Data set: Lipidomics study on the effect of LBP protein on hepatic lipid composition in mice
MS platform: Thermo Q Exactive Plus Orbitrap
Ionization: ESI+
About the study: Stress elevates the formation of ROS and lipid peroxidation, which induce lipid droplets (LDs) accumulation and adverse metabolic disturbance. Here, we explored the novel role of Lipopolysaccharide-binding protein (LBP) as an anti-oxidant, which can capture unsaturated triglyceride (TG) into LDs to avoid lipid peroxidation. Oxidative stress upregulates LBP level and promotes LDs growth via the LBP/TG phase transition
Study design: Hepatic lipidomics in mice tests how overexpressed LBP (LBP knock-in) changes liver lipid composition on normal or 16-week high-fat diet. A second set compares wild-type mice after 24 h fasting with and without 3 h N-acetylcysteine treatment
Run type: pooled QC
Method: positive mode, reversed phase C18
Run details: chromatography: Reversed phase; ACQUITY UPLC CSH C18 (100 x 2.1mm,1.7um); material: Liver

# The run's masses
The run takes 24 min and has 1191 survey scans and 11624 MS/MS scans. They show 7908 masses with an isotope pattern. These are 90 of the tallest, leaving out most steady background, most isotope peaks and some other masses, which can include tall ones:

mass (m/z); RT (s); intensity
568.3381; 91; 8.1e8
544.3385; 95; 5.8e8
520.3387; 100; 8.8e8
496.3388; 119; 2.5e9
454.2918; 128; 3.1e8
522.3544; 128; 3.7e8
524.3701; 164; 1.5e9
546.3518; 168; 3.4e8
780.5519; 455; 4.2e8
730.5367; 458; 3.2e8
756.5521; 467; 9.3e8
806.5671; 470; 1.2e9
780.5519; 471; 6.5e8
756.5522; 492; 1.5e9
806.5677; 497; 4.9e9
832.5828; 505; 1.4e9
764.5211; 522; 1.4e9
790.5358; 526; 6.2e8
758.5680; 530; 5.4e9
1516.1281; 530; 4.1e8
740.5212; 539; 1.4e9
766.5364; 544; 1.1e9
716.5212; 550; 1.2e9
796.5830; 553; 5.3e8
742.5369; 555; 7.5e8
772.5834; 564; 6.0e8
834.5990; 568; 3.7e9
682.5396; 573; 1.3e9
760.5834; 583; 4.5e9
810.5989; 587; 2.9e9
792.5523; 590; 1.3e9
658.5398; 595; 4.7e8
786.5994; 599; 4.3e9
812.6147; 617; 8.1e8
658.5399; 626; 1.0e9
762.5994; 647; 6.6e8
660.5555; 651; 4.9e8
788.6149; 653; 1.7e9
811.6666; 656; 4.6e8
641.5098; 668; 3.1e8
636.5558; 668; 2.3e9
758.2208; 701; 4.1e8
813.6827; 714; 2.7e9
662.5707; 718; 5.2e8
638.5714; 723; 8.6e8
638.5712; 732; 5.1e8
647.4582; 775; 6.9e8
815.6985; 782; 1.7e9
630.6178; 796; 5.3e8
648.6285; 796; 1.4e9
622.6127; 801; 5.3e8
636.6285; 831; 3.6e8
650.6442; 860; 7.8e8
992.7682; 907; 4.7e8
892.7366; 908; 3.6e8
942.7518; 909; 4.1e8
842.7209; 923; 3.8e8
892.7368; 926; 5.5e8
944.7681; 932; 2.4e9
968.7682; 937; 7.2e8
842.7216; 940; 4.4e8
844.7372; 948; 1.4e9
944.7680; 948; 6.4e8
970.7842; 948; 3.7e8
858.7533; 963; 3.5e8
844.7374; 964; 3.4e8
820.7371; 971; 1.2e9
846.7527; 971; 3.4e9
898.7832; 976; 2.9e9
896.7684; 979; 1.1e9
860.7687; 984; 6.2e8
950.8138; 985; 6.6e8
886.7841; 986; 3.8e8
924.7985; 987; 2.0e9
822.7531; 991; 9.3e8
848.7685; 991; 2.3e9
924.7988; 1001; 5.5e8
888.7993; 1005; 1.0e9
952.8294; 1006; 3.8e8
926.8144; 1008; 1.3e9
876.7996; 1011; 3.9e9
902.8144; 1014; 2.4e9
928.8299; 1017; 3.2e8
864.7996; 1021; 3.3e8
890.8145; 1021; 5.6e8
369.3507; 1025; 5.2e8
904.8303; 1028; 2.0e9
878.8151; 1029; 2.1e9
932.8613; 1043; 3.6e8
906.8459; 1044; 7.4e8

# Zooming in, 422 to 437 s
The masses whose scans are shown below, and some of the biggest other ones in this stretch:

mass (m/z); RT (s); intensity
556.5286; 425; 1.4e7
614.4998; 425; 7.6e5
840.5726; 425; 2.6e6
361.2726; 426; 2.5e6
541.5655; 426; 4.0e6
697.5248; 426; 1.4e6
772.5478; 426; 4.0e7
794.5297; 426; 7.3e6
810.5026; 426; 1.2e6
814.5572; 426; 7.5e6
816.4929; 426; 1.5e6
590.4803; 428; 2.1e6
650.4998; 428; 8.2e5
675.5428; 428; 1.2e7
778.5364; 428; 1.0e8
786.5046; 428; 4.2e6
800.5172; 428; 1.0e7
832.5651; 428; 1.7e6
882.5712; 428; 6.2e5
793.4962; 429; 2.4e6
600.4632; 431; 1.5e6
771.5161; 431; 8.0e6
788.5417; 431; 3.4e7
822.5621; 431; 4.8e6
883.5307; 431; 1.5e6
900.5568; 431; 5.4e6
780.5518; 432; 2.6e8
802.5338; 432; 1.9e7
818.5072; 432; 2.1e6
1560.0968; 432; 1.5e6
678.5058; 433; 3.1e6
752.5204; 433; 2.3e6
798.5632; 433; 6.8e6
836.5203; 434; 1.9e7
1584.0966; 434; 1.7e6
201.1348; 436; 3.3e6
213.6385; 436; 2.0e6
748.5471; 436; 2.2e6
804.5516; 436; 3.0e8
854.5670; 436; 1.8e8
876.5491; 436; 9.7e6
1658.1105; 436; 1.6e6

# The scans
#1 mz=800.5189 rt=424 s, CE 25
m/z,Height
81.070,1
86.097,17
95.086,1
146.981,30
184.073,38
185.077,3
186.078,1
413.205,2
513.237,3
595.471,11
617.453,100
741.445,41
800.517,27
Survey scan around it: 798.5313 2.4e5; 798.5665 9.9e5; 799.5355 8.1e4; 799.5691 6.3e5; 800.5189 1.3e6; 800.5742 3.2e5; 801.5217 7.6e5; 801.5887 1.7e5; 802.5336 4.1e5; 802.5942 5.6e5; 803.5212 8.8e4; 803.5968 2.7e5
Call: Ion C44H76NNaO8P+, likely [M+Na]+ of C44H76NO8P; structure open. Class: Glycerophospholipids.
Peak assignments:
m/z 86.097 C5H12N+
m/z 146.981 C2H5NaO4P+
m/z 741.445 C41H67NaO8P+ (C3H9N lost)
m/z 800.517 C44H76NNaO8P+ precursor

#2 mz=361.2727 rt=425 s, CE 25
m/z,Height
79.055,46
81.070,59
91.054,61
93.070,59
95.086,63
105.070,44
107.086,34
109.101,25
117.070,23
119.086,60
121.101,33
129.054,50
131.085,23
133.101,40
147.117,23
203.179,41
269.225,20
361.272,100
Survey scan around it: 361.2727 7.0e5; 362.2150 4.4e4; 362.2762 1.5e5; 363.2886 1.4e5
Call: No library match. Formula: undetermined. Fragments with one fitting formula: 147.117 C11H15+, 133.101 C10H13+, 131.085 C10H11+, 121.101 C9H13+, 119.086 C9H11+, 117.070 C9H9+, 109.101 C8H13+, 107.086 C8H11+, 105.070 C8H9+, 95.086 C7H11+, 93.070 C7H9+, 91.054 C7H7+, 81.070 C6H9+, 79.055 C6H7+. Commonly read as 91.054 (benzyl or tropylium), though other structures fit.

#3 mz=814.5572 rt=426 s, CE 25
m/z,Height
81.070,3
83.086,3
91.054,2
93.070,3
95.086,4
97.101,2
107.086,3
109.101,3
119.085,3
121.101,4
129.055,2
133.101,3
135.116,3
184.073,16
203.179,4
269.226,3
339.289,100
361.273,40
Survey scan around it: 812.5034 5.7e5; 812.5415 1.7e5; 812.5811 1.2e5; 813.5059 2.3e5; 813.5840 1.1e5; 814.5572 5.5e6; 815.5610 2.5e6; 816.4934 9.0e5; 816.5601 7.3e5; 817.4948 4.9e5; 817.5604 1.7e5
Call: Composition C44H81NO10P+; not identified further.

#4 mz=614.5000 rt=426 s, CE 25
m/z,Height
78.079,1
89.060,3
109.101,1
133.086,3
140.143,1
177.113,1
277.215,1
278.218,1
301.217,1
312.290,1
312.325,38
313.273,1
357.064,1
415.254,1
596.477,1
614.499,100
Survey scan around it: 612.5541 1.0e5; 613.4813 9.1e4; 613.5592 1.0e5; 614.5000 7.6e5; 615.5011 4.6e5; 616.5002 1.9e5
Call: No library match. Formula: undetermined. Fragments with one fitting formula: 133.086 C6H13O3+, 89.060 C4H9O2+.

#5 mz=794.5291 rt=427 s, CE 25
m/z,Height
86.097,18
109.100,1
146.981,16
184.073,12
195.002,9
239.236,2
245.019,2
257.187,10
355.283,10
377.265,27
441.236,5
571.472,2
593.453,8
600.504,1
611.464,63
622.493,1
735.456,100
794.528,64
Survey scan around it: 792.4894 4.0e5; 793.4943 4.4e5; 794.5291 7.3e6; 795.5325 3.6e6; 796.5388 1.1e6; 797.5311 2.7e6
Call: Ion C42H78NNaO9P+, likely [M+Na]+ of C42H78NO9P; structure open.
Peak assignments:
m/z 86.097 C5H12N+
m/z 146.981 C2H5NaO4P+
m/z 195.002 C3H9NaO6P+
m/z 355.283 C19H40NaO4+
m/z 735.456 C39H69NaO9P+ (C3H9N lost)
m/z 794.528 C42H78NNaO9P+ precursor

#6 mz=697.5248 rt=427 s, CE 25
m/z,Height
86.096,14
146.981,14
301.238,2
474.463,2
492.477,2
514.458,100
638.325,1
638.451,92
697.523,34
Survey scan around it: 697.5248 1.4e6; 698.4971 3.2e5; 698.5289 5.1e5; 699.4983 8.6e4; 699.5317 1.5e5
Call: Composition C37H75N2NaO6P+; not identified further. Class: Sphingolipids.
Peak assignments:
m/z 86.096 C5H12N+
m/z 638.451 C34H66NNaO6P+ (C3H9N lost)
m/z 697.523 C37H75N2NaO6P+ precursor

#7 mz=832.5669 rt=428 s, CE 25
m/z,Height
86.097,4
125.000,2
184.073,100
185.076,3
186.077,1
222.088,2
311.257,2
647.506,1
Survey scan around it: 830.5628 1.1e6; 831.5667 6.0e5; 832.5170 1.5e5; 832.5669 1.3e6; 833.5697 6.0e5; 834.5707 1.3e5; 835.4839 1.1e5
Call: Ion formula probably C44H83NO11P+.
Peak assignments:
m/z 184.073 C5H15NO4P+

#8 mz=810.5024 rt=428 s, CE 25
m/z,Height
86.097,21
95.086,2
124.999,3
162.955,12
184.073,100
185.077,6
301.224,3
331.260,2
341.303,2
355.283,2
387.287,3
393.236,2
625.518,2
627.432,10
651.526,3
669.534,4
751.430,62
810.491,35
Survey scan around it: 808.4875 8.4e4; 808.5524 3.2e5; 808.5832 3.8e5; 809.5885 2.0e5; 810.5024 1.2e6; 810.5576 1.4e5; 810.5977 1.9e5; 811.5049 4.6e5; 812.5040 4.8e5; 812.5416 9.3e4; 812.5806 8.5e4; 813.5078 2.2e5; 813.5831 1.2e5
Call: Elutes with scan 5, and the two masses fit one molecule, C42H78NO9P, as [M+Na]+ there and [M+K]+ here. Likely the lipid PC 34:3;O (C42H78NO9P, [M+K]+). Another ion of the same compound would help confirm this.
Peak assignments:
m/z 86.097 C5H12N+
m/z 162.955 C2H5KO4P+
m/z 627.432 C37H65KO3P+ (C5H13NO6 lost)
m/z 751.430 C39H69KO9P+ (C3H9N lost)

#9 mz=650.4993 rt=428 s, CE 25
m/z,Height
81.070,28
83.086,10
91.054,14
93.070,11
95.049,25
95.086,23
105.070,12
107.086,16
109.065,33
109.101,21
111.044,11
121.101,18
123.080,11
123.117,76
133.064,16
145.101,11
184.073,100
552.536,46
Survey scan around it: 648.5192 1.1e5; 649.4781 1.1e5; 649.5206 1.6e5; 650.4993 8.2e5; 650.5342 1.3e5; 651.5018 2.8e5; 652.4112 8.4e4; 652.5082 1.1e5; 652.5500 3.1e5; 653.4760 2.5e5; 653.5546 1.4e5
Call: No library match. Formula: undetermined. Fragments with one fitting formula: 145.101 C11H13+, 123.117 C9H15+, 121.101 C9H13+, 111.044 C6H7O2+, 109.101 C8H13+, 109.065 C7H9O+, 107.086 C8H11+, 105.070 C8H9+, 95.086 C7H11+, 95.049 C6H7O+, 93.070 C7H9+, 91.054 C7H7+, 83.086 C6H11+, 81.070 C6H9+.

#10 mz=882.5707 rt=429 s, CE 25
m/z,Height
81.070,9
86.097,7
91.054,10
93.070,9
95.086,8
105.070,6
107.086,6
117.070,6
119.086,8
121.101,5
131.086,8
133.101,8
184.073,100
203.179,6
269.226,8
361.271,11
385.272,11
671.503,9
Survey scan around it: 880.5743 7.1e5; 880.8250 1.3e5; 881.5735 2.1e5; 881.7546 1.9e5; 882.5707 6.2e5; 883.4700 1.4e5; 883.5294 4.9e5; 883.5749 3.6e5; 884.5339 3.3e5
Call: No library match. Formula: undetermined. Fragments with one fitting formula: 133.101 C10H13+, 131.086 C10H11+, 121.101 C9H13+, 119.086 C9H11+, 117.070 C9H9+, 107.086 C8H11+, 105.070 C8H9+, 95.086 C7H11+, 93.070 C7H9+, 91.054 C7H7+, 86.097 C5H12N+, 81.070 C6H9+.

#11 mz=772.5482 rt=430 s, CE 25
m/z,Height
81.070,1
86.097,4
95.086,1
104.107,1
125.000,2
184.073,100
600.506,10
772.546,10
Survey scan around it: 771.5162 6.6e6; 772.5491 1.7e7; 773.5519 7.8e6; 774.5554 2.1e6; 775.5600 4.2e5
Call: Appears at about the same time as scan 8, and together they fit one molecule, C42H78NO9P, as [M+K]+ there and [M+H]+ here. Likely the lipid PC 34:3;O (C42H78NO9P, [M+H]+).
Peak assignments:
m/z 184.073 C5H15NO4P+
m/z 772.546 C42H79NO9P+ precursor

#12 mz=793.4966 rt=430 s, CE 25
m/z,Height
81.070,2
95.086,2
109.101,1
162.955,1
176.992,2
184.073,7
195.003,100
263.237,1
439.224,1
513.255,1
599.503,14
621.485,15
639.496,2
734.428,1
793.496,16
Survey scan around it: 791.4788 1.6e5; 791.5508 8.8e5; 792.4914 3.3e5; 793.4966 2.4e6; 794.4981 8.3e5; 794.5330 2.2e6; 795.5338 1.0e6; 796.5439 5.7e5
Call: Ion C42H75NaO10P+, likely [M+Na]+ of C42H75O10P; structure open. Class: Glycerophospholipids.
Peak assignments:
m/z 195.003 C3H9NaO6P+
m/z 793.496 C42H75NaO10P+ precursor

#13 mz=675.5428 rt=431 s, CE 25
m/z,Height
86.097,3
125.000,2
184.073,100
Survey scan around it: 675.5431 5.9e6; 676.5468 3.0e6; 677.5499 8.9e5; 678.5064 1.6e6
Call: Ion C37H76N2O6P+, likely [M+H]+ of C37H75N2O6P; structure open.
Peak assignments:
m/z 184.073 C5H15NO4P+

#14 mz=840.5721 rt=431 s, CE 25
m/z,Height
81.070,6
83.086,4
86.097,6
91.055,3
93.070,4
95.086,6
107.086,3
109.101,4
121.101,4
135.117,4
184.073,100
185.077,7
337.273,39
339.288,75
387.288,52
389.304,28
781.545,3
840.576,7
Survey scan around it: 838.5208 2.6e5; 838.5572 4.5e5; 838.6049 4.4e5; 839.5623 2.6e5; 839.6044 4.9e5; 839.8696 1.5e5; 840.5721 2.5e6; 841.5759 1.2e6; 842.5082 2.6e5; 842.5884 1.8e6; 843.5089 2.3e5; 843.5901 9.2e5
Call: Lipid PS 40:4 (C46H82NO10P, [M+H]+); chains and positions are not fixed.

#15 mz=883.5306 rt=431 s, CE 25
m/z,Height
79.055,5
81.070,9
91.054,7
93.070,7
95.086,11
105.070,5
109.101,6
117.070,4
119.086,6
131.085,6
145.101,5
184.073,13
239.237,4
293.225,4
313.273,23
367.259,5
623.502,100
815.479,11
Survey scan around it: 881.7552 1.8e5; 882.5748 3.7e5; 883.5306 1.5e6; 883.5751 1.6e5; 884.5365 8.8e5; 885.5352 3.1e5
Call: Lipid PI 38:6 (C47H79O13P, [M+H]+); chains and positions are not fixed.
Peak assignments:
m/z 79.055 C6H7+
m/z 81.070 C6H9+
m/z 91.054 C7H7+
m/z 93.070 C7H9+
m/z 95.086 C7H11+
m/z 105.070 C8H9+
m/z 109.101 C8H13+
m/z 117.070 C9H9+
m/z 119.086 C9H11+
m/z 131.085 C10H11+
m/z 145.101 C11H13+
m/z 239.237 C16H31O+

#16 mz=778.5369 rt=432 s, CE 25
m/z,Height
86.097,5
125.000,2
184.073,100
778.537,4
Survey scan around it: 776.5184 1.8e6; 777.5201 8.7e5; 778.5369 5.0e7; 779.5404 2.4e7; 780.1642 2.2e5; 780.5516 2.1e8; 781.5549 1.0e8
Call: Appears at about the same time as scan 1, and together they fit one molecule, C44H76NO8P, as [M+Na]+ there and [M+H]+ here. The ion is then C44H77NO8P+.
Peak assignments:
m/z 86.097 C5H12N+
m/z 184.073 C5H15NO4P+
m/z 778.537 C44H77NO8P+ precursor

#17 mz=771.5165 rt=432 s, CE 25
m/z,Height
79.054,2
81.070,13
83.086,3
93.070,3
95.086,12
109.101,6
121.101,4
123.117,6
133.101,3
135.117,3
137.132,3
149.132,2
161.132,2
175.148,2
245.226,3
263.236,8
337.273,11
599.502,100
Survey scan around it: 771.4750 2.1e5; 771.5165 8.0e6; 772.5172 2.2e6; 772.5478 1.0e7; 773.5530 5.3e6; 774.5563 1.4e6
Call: Elutes with scan 12, and together they fit one molecule, C42H75O10P, as [M+Na]+ there and [M+H]+ here. The ion is then C42H76O10P+.
Peak assignments:
m/z 81.070 C6H9+
m/z 95.086 C7H11+
m/z 109.101 C8H13+
m/z 121.101 C9H13+
m/z 123.117 C9H15+
m/z 599.502 C39H67O4+ (C3H9O6P lost)

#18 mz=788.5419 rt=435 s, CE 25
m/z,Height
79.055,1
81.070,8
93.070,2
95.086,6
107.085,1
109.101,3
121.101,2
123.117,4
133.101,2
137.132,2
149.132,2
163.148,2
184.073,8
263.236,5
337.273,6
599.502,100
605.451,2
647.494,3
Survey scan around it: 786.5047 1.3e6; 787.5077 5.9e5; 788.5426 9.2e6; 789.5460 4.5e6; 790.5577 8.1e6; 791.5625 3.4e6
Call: Comes out with scan 12, and together they fit one molecule, C42H75O10P, as [M+Na]+ there and [M+NH4]+ here. Fragments are those of a phosphatidylglycerol (or its isomer BMP). Mass fits PG 36:4, C42H75O10P, as [M+NH4]+.
Peak assignments:
m/z 81.070 C6H9+
m/z 95.086 C7H11+
m/z 599.502 C39H67O4+

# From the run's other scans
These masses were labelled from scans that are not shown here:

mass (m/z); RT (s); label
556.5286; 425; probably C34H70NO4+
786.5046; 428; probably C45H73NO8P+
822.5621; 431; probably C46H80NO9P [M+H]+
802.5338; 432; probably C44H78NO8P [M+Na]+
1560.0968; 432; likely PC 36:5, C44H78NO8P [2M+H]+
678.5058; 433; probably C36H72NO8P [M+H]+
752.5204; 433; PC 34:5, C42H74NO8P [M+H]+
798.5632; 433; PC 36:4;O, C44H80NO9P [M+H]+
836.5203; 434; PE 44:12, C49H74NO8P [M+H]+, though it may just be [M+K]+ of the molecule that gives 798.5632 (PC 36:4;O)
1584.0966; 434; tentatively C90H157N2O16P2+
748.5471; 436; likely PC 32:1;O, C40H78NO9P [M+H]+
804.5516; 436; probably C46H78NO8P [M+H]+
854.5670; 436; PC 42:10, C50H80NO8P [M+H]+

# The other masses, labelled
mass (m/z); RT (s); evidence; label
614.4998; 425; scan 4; unknown
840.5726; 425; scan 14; likely PS 40:4, C46H82NO10P [M+H]+
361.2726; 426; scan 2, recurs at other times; unknown (perhaps background, or a peak's tail)
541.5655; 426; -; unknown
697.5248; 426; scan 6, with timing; probably [M+Na]+ of the molecule that gives 675.5428 (C37H75N2O6P)
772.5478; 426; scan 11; likely PC 34:3;O, C42H78NO9P [M+H]+
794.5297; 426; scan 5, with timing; probably [M+Na]+ of the molecule that gives 772.5478 (likely PC 34:3;O)
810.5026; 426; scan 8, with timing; probably [M+K]+ of the molecule that gives 772.5478 (likely PC 34:3;O)
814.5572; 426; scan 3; probably C44H81NO10P+
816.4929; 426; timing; probably [M+K]+ of the molecule that gives 778.5364 (C44H76NO8P)
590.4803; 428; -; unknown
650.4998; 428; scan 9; unknown
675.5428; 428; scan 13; probably C37H75N2O6P [M+H]+
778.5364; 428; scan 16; probably C44H76NO8P [M+H]+
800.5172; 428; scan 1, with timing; probably [M+Na]+ of the molecule that gives 778.5364 (C44H76NO8P)
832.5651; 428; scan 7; tentatively C44H83NO11P+
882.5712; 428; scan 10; unknown
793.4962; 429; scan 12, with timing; probably [M+Na]+ of the molecule that gives 788.5417 (PG 36:4 or its isomer BMP)
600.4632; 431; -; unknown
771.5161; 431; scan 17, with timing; probably [M+H]+ of the molecule that gives 788.5417 (PG 36:4 or its isomer BMP)
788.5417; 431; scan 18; PG 36:4 or its isomer BMP, C42H75O10P [M+NH4]+
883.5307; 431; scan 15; PI 38:6, C47H79O13P [M+H]+
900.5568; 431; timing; probably [M+NH4]+ of the molecule that gives 883.5307 (PI 38:6)
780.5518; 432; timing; probably [M+H]+ of the molecule that gives 1560.0968 (likely PC 36:5)
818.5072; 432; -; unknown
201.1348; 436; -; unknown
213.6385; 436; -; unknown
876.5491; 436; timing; probably [M+Na]+ of the molecule that gives 854.5670 (PC 42:10)
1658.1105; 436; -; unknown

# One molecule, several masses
- At 426 s, 3 masses probably come from one molecule, likely PC 34:3;O (C42H78NO9P): 772.5478 [M+H]+, 794.5297 [M+Na]+ and 810.5026 [M+K]+.
- At 428 s, 3 masses probably come from one molecule, C44H76NO8P: 778.5364 [M+H]+, 800.5172 [M+Na]+ and 816.4929 [M+K]+.
- At 428 s, 2 masses probably come from one molecule, C37H75N2O6P: 675.5428 [M+H]+ and 697.5248 [M+Na]+.
- At 431 s, 3 masses probably come from one molecule, PG 36:4 or its isomer BMP (C42H75O10P): 788.5417 [M+NH4]+, 771.5161 [M+H]+ and 793.4962 [M+Na]+.
- At 431 s, 2 masses probably come from one molecule, PI 38:6 (C47H79O13P): 883.5307 [M+H]+ and 900.5568 [M+NH4]+.
- At 432 s, 2 masses probably come from one molecule, likely PC 36:5 (C44H78NO8P): 1560.0968 [2M+H]+ and 780.5518 [M+H]+.
- At 436 s, 2 masses probably come from one molecule, PC 42:10 (C50H80NO8P): 854.5670 [M+H]+ and 876.5491 [M+Na]+.